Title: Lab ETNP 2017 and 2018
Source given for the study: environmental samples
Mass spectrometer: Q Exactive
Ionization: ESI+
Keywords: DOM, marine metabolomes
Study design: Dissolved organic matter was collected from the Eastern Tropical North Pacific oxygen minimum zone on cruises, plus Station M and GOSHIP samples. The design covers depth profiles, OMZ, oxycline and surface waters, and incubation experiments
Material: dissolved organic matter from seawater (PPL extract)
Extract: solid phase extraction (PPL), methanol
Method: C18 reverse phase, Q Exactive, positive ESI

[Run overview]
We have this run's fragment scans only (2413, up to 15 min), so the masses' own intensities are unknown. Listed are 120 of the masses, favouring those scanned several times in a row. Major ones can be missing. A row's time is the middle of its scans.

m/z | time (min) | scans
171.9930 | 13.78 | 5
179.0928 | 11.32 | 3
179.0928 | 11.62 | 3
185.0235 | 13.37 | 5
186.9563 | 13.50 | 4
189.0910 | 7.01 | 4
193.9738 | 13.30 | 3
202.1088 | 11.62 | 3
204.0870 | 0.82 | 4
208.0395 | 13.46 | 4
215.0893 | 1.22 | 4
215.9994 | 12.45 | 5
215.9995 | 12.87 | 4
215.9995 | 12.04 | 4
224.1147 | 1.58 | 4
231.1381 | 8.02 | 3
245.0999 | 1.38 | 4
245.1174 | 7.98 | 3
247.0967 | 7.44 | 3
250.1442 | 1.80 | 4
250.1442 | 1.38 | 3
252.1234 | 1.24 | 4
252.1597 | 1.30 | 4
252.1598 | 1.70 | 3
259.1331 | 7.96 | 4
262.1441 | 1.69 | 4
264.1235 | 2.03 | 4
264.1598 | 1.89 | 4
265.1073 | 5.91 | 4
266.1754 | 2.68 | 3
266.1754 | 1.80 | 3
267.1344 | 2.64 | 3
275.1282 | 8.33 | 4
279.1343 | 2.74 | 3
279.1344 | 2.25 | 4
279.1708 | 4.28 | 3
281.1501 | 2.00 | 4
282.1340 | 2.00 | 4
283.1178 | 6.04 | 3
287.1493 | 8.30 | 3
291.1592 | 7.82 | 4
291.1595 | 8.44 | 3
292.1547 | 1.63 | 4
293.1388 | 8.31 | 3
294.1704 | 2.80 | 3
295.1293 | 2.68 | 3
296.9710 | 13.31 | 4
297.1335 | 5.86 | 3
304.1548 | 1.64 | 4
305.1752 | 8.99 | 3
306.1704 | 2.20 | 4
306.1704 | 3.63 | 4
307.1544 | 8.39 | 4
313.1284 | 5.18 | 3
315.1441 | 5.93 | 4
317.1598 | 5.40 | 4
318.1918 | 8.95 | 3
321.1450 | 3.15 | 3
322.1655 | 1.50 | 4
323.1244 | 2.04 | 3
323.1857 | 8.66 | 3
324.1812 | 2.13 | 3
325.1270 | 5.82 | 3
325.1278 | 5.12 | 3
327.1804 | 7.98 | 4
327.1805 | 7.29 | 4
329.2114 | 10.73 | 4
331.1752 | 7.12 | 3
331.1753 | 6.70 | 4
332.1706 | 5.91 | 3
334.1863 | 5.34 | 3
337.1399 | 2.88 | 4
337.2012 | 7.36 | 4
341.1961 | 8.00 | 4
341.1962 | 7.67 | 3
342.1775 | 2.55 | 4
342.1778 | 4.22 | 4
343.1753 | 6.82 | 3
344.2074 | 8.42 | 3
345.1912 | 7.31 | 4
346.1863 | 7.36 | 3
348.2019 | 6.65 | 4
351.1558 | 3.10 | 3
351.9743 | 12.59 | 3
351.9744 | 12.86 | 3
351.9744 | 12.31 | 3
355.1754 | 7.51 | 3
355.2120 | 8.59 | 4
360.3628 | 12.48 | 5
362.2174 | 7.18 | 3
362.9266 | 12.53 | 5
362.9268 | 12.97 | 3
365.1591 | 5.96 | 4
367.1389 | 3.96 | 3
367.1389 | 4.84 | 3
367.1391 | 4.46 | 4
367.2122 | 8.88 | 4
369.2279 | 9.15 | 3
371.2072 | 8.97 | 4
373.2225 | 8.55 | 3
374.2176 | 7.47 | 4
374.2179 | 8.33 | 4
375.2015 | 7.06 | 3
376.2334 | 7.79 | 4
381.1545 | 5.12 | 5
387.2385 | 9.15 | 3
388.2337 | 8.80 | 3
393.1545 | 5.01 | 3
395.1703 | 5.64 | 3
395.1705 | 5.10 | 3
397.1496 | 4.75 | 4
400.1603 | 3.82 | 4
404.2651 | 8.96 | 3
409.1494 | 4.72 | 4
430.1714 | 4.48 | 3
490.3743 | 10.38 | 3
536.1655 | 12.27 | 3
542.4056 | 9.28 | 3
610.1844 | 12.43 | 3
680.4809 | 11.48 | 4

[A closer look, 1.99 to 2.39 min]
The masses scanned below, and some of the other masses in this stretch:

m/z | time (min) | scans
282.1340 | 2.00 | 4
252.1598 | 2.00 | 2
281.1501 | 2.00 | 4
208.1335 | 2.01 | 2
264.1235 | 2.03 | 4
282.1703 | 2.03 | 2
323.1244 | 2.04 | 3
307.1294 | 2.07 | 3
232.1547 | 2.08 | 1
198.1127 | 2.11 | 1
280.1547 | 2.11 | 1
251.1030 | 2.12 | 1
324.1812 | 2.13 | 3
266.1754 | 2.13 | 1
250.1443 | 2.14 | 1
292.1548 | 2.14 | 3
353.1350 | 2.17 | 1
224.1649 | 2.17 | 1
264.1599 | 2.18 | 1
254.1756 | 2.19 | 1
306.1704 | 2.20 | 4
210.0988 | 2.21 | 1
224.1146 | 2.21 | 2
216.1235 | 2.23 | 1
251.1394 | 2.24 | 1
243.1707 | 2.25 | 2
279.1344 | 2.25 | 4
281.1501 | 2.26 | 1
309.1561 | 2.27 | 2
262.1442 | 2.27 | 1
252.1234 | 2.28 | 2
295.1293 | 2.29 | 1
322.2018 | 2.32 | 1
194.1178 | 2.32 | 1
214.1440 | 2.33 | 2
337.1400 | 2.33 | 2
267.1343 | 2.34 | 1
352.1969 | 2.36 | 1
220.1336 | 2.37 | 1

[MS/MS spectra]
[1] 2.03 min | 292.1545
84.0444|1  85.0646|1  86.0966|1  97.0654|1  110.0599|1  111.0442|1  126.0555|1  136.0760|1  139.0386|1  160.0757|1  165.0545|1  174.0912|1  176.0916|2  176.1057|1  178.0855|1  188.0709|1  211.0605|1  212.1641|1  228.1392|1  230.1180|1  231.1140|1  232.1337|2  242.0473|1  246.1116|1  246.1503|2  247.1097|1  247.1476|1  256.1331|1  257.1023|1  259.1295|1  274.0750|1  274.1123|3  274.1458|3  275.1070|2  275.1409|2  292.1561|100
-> Likely formula C16H21NO4 ([M+H]+, ion C16H22NO4+).
Candidates for C16H21NO4 [M+H]+, with the chance of each:
19% 4-cyano-4-(3,4-dimethoxyphenyl)-5-methylhexanoic acid, COc1ccc(C(C#N)(CCC(=O)O)C(C)C)cc1OC
7% O=C1C=C2C(O)(CCCN3CCC4=CCC(O)CC423)CO1
3% CN1C(=O)CCc2cc(C(O)CC(C)(C)C(=O)O)ccc21
71% other
Peak formulas, by exact mass:
292.1561 = C16H22NO4+ precursor
256.1331 = C16H18NO2+ (loss of 2 H2O)
232.1337 = C14H18NO2+ (loss of C2H4O2)
230.1180 = C14H16NO2+ (loss of C2H6O2)
228.1392 = C15H18NO+ (loss of CH2O2 + H2O)
188.0709 = C11H10NO2+
178.0855 = C10H12NO2+
176.0916 = C7H14NO4+
174.0912 = C11H12NO+
165.0545 = C9H9O3+
160.0757 = C10H10NO+
139.0386 = C7H7O3+
136.0760 = C8H10NO+
126.0555 = C6H8NO2+
111.0442 = C6H7O2+
110.0599 = C6H8NO+
97.0654 = C6H9O+
86.0966 = C5H12N+
85.0646 = C5H9O+
84.0444 = C4H6NO+

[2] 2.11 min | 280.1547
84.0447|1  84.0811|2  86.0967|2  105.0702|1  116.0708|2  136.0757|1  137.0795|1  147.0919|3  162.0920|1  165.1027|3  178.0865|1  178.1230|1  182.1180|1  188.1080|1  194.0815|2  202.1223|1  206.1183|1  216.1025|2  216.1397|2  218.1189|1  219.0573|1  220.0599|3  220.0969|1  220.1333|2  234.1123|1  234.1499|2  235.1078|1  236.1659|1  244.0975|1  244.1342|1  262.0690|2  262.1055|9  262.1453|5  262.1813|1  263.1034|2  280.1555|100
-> The ion is C15H22NO4+.

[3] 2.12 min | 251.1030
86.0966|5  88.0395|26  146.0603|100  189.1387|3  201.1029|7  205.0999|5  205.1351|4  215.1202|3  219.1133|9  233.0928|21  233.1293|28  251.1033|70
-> Likely formula C12H14N2O4 ([M+H]+, ion C12H15N2O4+).
Candidates for C12H14N2O4 [M+H]+, with the chance of each:
10% COC(=O)C(N)CC1(O)C(=O)Nc2ccccc21 (in silico)
90% other
Peak formulas, by exact mass:
251.1033 = C12H15N2O4+ precursor
233.0928 = C12H13N2O3+ (loss of H2O)
146.0603 = C9H8NO+
88.0395 = C3H6NO2+

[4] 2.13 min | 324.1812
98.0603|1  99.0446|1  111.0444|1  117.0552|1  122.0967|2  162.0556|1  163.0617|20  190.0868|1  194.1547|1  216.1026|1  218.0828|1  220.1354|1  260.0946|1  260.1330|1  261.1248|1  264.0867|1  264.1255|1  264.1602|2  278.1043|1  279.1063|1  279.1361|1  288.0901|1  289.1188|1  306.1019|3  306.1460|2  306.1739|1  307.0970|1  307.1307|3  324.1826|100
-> Ion formula probably C17H26NO5+. A better scan would help confirm this.

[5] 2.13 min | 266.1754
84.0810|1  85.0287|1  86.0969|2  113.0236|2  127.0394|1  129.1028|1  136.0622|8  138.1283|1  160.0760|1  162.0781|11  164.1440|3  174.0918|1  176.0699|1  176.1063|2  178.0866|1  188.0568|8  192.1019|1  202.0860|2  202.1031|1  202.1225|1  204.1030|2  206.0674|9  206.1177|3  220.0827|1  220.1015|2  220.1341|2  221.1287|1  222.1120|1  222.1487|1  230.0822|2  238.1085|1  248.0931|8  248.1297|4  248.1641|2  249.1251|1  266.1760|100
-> The ion is C15H24NO3+. A better scan would help confirm this.

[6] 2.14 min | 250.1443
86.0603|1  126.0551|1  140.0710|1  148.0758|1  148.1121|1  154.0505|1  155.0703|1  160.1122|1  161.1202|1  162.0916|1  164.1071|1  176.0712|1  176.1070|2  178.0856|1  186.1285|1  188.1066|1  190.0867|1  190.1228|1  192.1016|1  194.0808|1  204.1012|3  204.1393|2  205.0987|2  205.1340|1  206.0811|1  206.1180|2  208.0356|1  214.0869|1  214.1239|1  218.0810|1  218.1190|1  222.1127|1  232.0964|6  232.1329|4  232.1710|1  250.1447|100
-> The ion is C14H20NO3+.
Peak formulas, by exact mass:
250.1447 = C14H20NO3+ precursor
232.1329 = C14H18NO2+ (loss of H2O)
222.1127 = C12H16NO3+ (loss of C2H4)
214.1239 = C14H16NO+ (loss of 2 H2O)
206.1180 = C12H16NO2+ (loss of C2H4O)
206.0811 = C11H12NO3+ (loss of C3H8)
204.1393 = C13H18NO+ (loss of CH2O2)
204.1012 = C12H14NO2+ (loss of C2H6O)
194.0808 = C10H12NO3+ (loss of C4H8)
192.1016 = C11H14NO2+ (loss of C3H6O)
190.1228 = C12H16NO+ (loss of C2H4O2)
190.0867 = C11H12NO2+ (loss of C3H8O)
188.1066 = C12H14NO+ (loss of C2H6O2)
186.1285 = C13H16N+ (loss of CH2O2 + H2O)
178.0856 = C10H12NO2+ (loss of C4H8O)
176.1070 = C11H14NO+ (loss of C3H6O2)
176.0712 = C10H10NO2+ (loss of C4H10O)
164.1071 = C10H14NO+ (loss of C4H6O2)
162.0916 = C10H12NO+ (loss of C4H8O2)
160.1122 = C11H14N+ (loss of C3H6O3)
155.0703 = C8H11O3+ (loss of C6H9N)
154.0505 = C7H8NO3+ (loss of C7H12)
148.1121 = C10H14N+
148.0758 = C9H10NO+
140.0710 = C7H10NO2+
126.0551 = C6H8NO2+
86.0603 = C4H8NO+

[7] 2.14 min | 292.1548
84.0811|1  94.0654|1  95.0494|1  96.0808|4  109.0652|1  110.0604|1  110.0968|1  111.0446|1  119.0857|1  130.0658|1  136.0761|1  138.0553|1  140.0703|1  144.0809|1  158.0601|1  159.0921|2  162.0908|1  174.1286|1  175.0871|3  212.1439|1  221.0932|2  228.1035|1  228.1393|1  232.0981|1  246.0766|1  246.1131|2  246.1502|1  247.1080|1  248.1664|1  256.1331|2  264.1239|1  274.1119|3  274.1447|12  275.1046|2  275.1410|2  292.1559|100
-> The ion is C16H22NO4+.
Peak formulas, by exact mass:
292.1559 = C16H22NO4+ precursor
274.1447 = C16H20NO3+ (loss of H2O)
264.1239 = C14H18NO4+ (loss of C2H4)
256.1331 = C16H18NO2+ (loss of 2 H2O)
246.1131 = C14H16NO3+ (loss of C2H6O)
228.1393 = C15H18NO+ (loss of CH2O2 + H2O)
212.1439 = C15H18N+ (loss of CH4O4)
174.1286 = C12H16N+
162.0908 = C10H12NO+
158.0601 = C10H8NO+
144.0809 = C10H10N+
140.0703 = C7H10NO2+
138.0553 = C7H8NO2+
136.0761 = C8H10NO+
130.0658 = C9H8N+
119.0857 = C9H11+
111.0446 = C6H7O2+
110.0968 = C7H12N+
110.0604 = C6H8NO+
109.0652 = C7H9O+
96.0808 = C6H10N+
95.0494 = C6H7O+
94.0654 = C6H8N+
84.0811 = C5H10N+

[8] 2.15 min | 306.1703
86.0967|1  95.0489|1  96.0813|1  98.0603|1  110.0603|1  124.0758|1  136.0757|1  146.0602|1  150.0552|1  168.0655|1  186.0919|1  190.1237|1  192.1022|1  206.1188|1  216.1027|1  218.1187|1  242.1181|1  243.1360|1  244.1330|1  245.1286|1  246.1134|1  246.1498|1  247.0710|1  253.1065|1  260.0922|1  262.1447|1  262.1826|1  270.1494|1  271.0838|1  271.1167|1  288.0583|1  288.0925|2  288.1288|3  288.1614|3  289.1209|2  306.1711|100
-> Ion formula probably C17H24NO4+.
Peak formulas, by exact mass:
306.1711 = C17H24NO4+ precursor
270.1494 = C17H20NO2+ (loss of 2 H2O)
262.1447 = C15H20NO3+ (loss of C2H4O)
246.1498 = C15H20NO2+ (loss of C2H4O2)
246.1134 = C14H16NO3+ (loss of C3H8O)
244.1330 = C15H18NO2+ (loss of C2H6O2)
242.1181 = C15H16NO2+
218.1187 = C13H16NO2+ (loss of C4H8O2)
216.1027 = C13H14NO2+ (loss of C4H10O2)
206.1188 = C12H16NO2+
192.1022 = C11H14NO2+
190.1237 = C12H16NO+
186.0919 = C12H12NO+
168.0655 = C8H10NO3+
150.0552 = C8H8NO2+
146.0602 = C9H8NO+
136.0757 = C8H10NO+
124.0758 = C7H10NO+
110.0603 = C6H8NO+
98.0603 = C5H8NO+
96.0813 = C6H10N+
95.0489 = C6H7O+
86.0967 = C5H12N+

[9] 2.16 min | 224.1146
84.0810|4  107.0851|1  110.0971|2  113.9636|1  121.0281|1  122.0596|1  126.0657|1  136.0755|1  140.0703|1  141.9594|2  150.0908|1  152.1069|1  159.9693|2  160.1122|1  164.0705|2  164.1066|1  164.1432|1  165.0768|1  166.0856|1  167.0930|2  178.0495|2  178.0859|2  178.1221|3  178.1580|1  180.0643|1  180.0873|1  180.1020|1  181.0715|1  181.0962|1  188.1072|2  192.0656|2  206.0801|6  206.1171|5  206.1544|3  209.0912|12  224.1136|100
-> Ion formula probably C9H14N5O2+. This spectrum alone may not be enough to confirm it.
Peak formulas, by exact mass:
224.1136 = C9H14N5O2+ precursor
209.0912 = C8H11N5O2+•
206.0801 = C9H10N4O2+•
181.0715 = C7H9N4O2+ (loss of C2H5N)
180.0873 = C7H10N5O+ (loss of C2H4O)
178.0859 = C8H10N4O+•
178.0495 = C7H6N4O2+•
167.0930 = C7H11N4O+ (loss of C2H3NO)
165.0768 = C7H9N4O+ (loss of C2H5NO)
164.1066 = C8H12N4+•
140.0703 = C7H10NO2+ (loss of C2H4N4)
126.0657 = C5H8N3O+ (loss of C4H6N2O)
122.0596 = C7H8NO+
110.0971 = C7H12N+
84.0810 = C5H10N+

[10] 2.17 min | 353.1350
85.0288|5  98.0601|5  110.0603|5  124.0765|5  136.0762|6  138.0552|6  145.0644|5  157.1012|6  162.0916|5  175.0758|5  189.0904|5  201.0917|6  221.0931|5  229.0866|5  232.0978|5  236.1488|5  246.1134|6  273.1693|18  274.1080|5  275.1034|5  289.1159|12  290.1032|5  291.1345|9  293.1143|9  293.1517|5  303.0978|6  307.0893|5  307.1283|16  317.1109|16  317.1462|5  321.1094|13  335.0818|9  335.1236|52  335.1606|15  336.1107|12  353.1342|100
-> Ion formula probably C16H21N2O7+.
Peak formulas, by exact mass:
353.1342 = C16H21N2O7+ precursor
335.1236 = C16H19N2O6+ (loss of H2O)
321.1094 = C15H17N2O6+ (loss of CH4O)
307.1283 = C15H19N2O5+ (loss of CH2O2)
303.0978 = C15H15N2O5+
293.1143 = C14H17N2O5+ (loss of C2H4O2)
291.1345 = C15H19N2O4+ (loss of CH2O3)
290.1032 = C15H16NO5+ (loss of CH5NO2)
289.1159 = C12H19NO7+•
275.1034 = C14H15N2O4+ (loss of C2H6O3)
274.1080 = C15H16NO4+ (loss of CH5NO3)
246.1134 = C14H16NO3+
232.0978 = C13H14NO3+
229.0866 = C14H13O3+
221.0931 = C11H13N2O3+
201.0917 = C13H13O2+
189.0904 = C12H13O2+
175.0758 = C11H11O2+
162.0916 = C10H12NO+
157.1012 = C12H13+
145.0644 = C10H9O+
138.0552 = C7H8NO2+
136.0762 = C8H10NO+
124.0765 = C7H10NO+
110.0603 = C6H8NO+
98.0601 = C5H8NO+
85.0288 = C4H5O2+

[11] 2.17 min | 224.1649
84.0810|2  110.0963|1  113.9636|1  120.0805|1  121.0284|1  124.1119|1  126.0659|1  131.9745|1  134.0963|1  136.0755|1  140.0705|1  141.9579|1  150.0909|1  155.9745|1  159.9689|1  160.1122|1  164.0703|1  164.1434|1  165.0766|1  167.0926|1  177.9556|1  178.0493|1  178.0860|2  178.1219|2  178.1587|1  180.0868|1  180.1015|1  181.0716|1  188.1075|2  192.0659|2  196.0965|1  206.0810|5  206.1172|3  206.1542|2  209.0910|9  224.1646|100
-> Ion formula probably C13H22NO2+.

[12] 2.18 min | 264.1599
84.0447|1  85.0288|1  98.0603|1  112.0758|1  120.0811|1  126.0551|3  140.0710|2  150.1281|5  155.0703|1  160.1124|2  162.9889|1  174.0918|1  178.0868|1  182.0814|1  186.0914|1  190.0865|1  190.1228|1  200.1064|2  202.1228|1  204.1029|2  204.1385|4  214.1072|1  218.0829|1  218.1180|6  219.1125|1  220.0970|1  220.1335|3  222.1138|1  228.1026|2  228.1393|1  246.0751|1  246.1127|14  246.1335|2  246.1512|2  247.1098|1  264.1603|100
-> Ion formula probably C15H22NO3+.
Peak formulas, by exact mass:
264.1603 = C15H22NO3+ precursor
228.1393 = C15H18NO+ (loss of 2 H2O)
220.1335 = C13H18NO2+ (loss of C2H4O)
220.0970 = C12H14NO3+ (loss of C3H8)
218.1180 = C13H16NO2+ (loss of C2H6O)
204.1385 = C13H18NO+ (loss of C2H4O2)
204.1029 = C12H14NO2+ (loss of C3H8O)
202.1228 = C13H16NO+ (loss of C2H6O2)
200.1064 = C13H14NO+
190.1228 = C12H16NO+ (loss of C3H6O2)
190.0865 = C11H12NO2+ (loss of C4H10O)
186.0914 = C12H12NO+
182.0814 = C9H12NO3+ (loss of C6H10)
178.0868 = C10H12NO2+ (loss of C5H10O)
174.0918 = C11H12NO+ (loss of C4H10O2)
160.1124 = C11H14N+
155.0703 = C8H11O3+
150.1281 = C10H16N+
140.0710 = C7H10NO2+
126.0551 = C6H8NO2+
120.0811 = C8H10N+
112.0758 = C6H10NO+
98.0603 = C5H8NO+
85.0288 = C4H5O2+
84.0447 = C4H6NO+

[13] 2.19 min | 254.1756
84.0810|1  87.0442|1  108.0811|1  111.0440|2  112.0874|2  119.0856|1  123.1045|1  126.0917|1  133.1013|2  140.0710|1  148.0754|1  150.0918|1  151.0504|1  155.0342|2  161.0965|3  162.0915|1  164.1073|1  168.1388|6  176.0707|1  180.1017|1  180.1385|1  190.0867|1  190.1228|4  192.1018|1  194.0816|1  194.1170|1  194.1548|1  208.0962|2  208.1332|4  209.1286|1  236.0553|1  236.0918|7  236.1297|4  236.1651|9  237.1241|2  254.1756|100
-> Ion formula probably C14H24NO3+.
Peak formulas, by exact mass:
254.1756 = C14H24NO3+ precursor
236.1651 = C14H22NO2+ (loss of H2O)
208.1332 = C12H18NO2+ (loss of C2H6O)
194.1548 = C12H20NO+ (loss of C2H4O2)
194.1170 = C11H16NO2+ (loss of C3H8O)
192.1018 = C11H14NO2+
190.1228 = C12H16NO+
180.1385 = C11H18NO+ (loss of C3H6O2)
180.1017 = C10H14NO2+ (loss of C4H10O)
168.1388 = C10H18NO+ (loss of C4H6O2)
164.1073 = C10H14NO+ (loss of C4H10O2)
161.0965 = C11H13O+
150.0918 = C9H12NO+
140.0710 = C7H10NO2+
133.1013 = C10H13+
126.0917 = C7H12NO+
119.0856 = C9H11+
111.0440 = C6H7O2+
108.0811 = C7H10N+
87.0442 = C4H7O2+
84.0810 = C5H10N+

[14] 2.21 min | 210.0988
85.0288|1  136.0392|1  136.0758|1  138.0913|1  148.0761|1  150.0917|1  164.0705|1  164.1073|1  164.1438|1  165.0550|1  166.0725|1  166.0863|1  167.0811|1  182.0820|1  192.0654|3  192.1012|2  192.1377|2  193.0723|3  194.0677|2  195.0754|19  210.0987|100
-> Ion formula probably C8H12N5O2+.
Peak formulas, by exact mass:
210.0987 = C8H12N5O2+ precursor
195.0754 = C7H9N5O2+•
194.0677 = C7H8N5O2+ (loss of CH4)
193.0723 = C8H9N4O2+ (loss of NH3)
85.0288 = C4H5O2+

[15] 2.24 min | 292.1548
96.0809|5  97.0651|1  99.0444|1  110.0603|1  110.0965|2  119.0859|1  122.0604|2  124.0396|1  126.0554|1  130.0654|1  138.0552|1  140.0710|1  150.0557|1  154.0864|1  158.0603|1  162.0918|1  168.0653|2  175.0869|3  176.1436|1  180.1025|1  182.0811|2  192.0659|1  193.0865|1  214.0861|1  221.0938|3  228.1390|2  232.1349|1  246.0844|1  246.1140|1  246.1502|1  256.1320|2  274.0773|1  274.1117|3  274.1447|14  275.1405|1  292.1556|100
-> Likely formula C16H21NO4 ([M+H]+, ion C16H22NO4+).
Peak formulas, by exact mass:
292.1556 = C16H22NO4+ precursor
274.1447 = C16H20NO3+ (loss of H2O)
228.1390 = C15H18NO+ (loss of CH2O2 + H2O)
214.0861 = C13H12NO2+
193.0865 = C11H13O3+ (loss of C5H9NO)
192.0659 = C10H10NO3+
182.0811 = C9H12NO3+
180.1025 = C10H14NO2+
176.1436 = C12H18N+
168.0653 = C8H10NO3+
162.0918 = C10H12NO+
158.0603 = C10H8NO+
154.0864 = C8H12NO2+
150.0557 = C8H8NO2+
140.0710 = C7H10NO2+
138.0552 = C7H8NO2+
130.0654 = C9H8N+
126.0554 = C6H8NO2+
124.0396 = C6H6NO2+
122.0604 = C7H8NO+
119.0859 = C9H11+
110.0965 = C7H12N+
110.0603 = C6H8NO+
99.0444 = C5H7O2+
97.0651 = C6H9O+
96.0809 = C6H10N+

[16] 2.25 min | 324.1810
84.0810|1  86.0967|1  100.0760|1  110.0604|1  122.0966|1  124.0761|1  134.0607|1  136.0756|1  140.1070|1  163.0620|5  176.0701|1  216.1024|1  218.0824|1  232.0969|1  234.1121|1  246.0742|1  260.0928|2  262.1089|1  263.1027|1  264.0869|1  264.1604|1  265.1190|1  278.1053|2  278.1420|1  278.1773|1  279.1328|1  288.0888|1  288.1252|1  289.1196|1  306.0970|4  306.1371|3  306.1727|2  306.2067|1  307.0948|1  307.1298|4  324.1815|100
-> Ion formula probably C17H26NO5+. A better scan would help confirm this.

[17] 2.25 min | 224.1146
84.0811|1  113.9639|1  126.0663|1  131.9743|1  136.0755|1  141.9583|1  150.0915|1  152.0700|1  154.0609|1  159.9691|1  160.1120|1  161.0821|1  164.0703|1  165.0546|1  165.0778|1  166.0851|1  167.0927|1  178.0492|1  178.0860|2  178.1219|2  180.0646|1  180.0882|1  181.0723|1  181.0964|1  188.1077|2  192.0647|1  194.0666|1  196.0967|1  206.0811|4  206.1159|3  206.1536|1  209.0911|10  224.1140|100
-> Ion formula probably C9H14N5O2+. This spectrum alone may not be enough to confirm it.
Peak formulas, by exact mass:
224.1140 = C9H14N5O2+ precursor
209.0911 = C8H11N5O2+•
206.0811 = C9H10N4O2+•
194.0666 = C7H8N5O2+ (loss of C2H6)
181.0723 = C7H9N4O2+ (loss of C2H5N)
180.0882 = C7H10N5O+ (loss of C2H4O)
178.0860 = C8H10N4O+•
178.0492 = C7H6N4O2+•
167.0927 = C7H11N4O+ (loss of C2H3NO)
165.0778 = C7H9N4O+ (loss of C2H5NO)
161.0821 = C8H9N4+ (loss of CH5NO2)
154.0609 = C6H8N3O2+ (loss of C3H6N2)
126.0663 = C5H8N3O+ (loss of C4H6N2O)
84.0811 = C5H10N+

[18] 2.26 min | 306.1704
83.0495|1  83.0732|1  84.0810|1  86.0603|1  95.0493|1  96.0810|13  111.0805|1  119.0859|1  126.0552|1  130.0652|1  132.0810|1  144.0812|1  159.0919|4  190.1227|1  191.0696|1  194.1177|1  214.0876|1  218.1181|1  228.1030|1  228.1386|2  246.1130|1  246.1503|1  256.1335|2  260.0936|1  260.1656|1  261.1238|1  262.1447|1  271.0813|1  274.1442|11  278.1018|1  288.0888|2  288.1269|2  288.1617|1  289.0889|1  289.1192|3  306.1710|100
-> Likely formula C17H23NO4 ([M+H]+, ion C17H24NO4+).
Candidates for C17H23NO4 [M+H]+, with the chance of each:
13% COC1CC=C2CCN3CCCC4(O)COC(=O)C=C4C23C1
87% other
Peak formulas, by exact mass:
306.1710 = C17H24NO4+ precursor
274.1442 = C16H20NO3+ (loss of CH4O)
262.1447 = C15H20NO3+ (loss of C2H4O)
260.1656 = C16H22NO2+ (loss of CH2O2)
256.1335 = C16H18NO2+
246.1130 = C14H16NO3+ (loss of C3H8O)
228.1386 = C15H18NO+ (loss of C2H6O3)
228.1030 = C14H14NO2+
218.1181 = C13H16NO2+ (loss of C4H8O2)
194.1177 = C11H16NO2+
191.0696 = C11H11O3+
190.1227 = C12H16NO+
144.0812 = C10H10N+
132.0810 = C9H10N+
130.0652 = C9H8N+
126.0552 = C6H8NO2+
119.0859 = C9H11+
111.0805 = C7H11O+
96.0810 = C6H10N+
95.0493 = C6H7O+
86.0603 = C4H8NO+
84.0810 = C5H10N+
83.0495 = C5H7O+

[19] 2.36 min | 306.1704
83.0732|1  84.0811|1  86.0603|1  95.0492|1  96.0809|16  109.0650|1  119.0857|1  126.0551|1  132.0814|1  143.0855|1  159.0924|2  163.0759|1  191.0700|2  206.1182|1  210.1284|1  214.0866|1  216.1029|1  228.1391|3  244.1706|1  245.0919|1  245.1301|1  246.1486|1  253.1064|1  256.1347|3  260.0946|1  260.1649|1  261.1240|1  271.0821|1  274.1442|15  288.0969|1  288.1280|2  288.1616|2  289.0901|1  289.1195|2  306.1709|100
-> Likely formula C17H23NO4 ([M+H]+, ion C17H24NO4+).
Candidates for C17H23NO4 [M+H]+, with the chance of each:
19% COC1CC=C2CCN3CCCC4(O)COC(=O)C=C4C23C1
81% other
Peak formulas, by exact mass:
306.1709 = C17H24NO4+ precursor
274.1442 = C16H20NO3+ (loss of CH4O)
246.1486 = C15H20NO2+ (loss of C2H4O2)
228.1391 = C15H18NO+ (loss of C2H6O3)
206.1182 = C12H16NO2+
191.0700 = C11H11O3+
163.0759 = C10H11O2+
119.0857 = C9H11+
109.0650 = C7H9O+
96.0809 = C6H10N+
95.0492 = C6H7O+
86.0603 = C4H8NO+
84.0811 = C5H10N+

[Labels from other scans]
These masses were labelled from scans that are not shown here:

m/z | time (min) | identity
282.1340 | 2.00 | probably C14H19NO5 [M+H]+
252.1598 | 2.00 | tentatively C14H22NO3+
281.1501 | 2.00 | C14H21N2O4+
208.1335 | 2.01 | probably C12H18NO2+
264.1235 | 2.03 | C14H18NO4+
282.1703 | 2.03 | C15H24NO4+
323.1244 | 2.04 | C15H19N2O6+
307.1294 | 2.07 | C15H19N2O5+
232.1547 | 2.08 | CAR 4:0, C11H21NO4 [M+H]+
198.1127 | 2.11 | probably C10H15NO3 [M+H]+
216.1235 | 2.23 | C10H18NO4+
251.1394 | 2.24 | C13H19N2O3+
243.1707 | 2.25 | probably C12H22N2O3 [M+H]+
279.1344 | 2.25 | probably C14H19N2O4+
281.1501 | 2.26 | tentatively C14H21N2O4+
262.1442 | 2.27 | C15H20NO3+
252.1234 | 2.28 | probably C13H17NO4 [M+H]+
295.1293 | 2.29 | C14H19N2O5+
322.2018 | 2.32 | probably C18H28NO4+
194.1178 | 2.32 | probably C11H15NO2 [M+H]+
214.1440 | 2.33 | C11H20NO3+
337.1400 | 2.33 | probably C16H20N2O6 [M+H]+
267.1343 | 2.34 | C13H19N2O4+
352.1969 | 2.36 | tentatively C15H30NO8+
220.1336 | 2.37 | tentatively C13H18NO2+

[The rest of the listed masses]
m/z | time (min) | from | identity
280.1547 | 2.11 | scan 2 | probably C15H22NO4+
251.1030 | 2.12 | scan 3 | probably C12H14N2O4 [M+H]+
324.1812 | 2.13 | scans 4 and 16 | tentatively C17H26NO5+
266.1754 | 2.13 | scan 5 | probably C15H24NO3+
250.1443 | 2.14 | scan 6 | C14H20NO3+
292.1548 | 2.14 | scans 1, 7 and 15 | probably C16H21NO4 [M+H]+
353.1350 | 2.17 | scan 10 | tentatively C16H21N2O7+
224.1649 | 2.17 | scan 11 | tentatively C13H22NO2+
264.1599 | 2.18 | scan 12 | tentatively C15H22NO3+
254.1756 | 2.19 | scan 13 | tentatively C14H24NO3+
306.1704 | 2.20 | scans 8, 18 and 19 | probably C17H23NO4 [M+H]+
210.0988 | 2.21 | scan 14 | tentatively C8H12N5O2+
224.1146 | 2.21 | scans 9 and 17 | tentatively C9H14N5O2+
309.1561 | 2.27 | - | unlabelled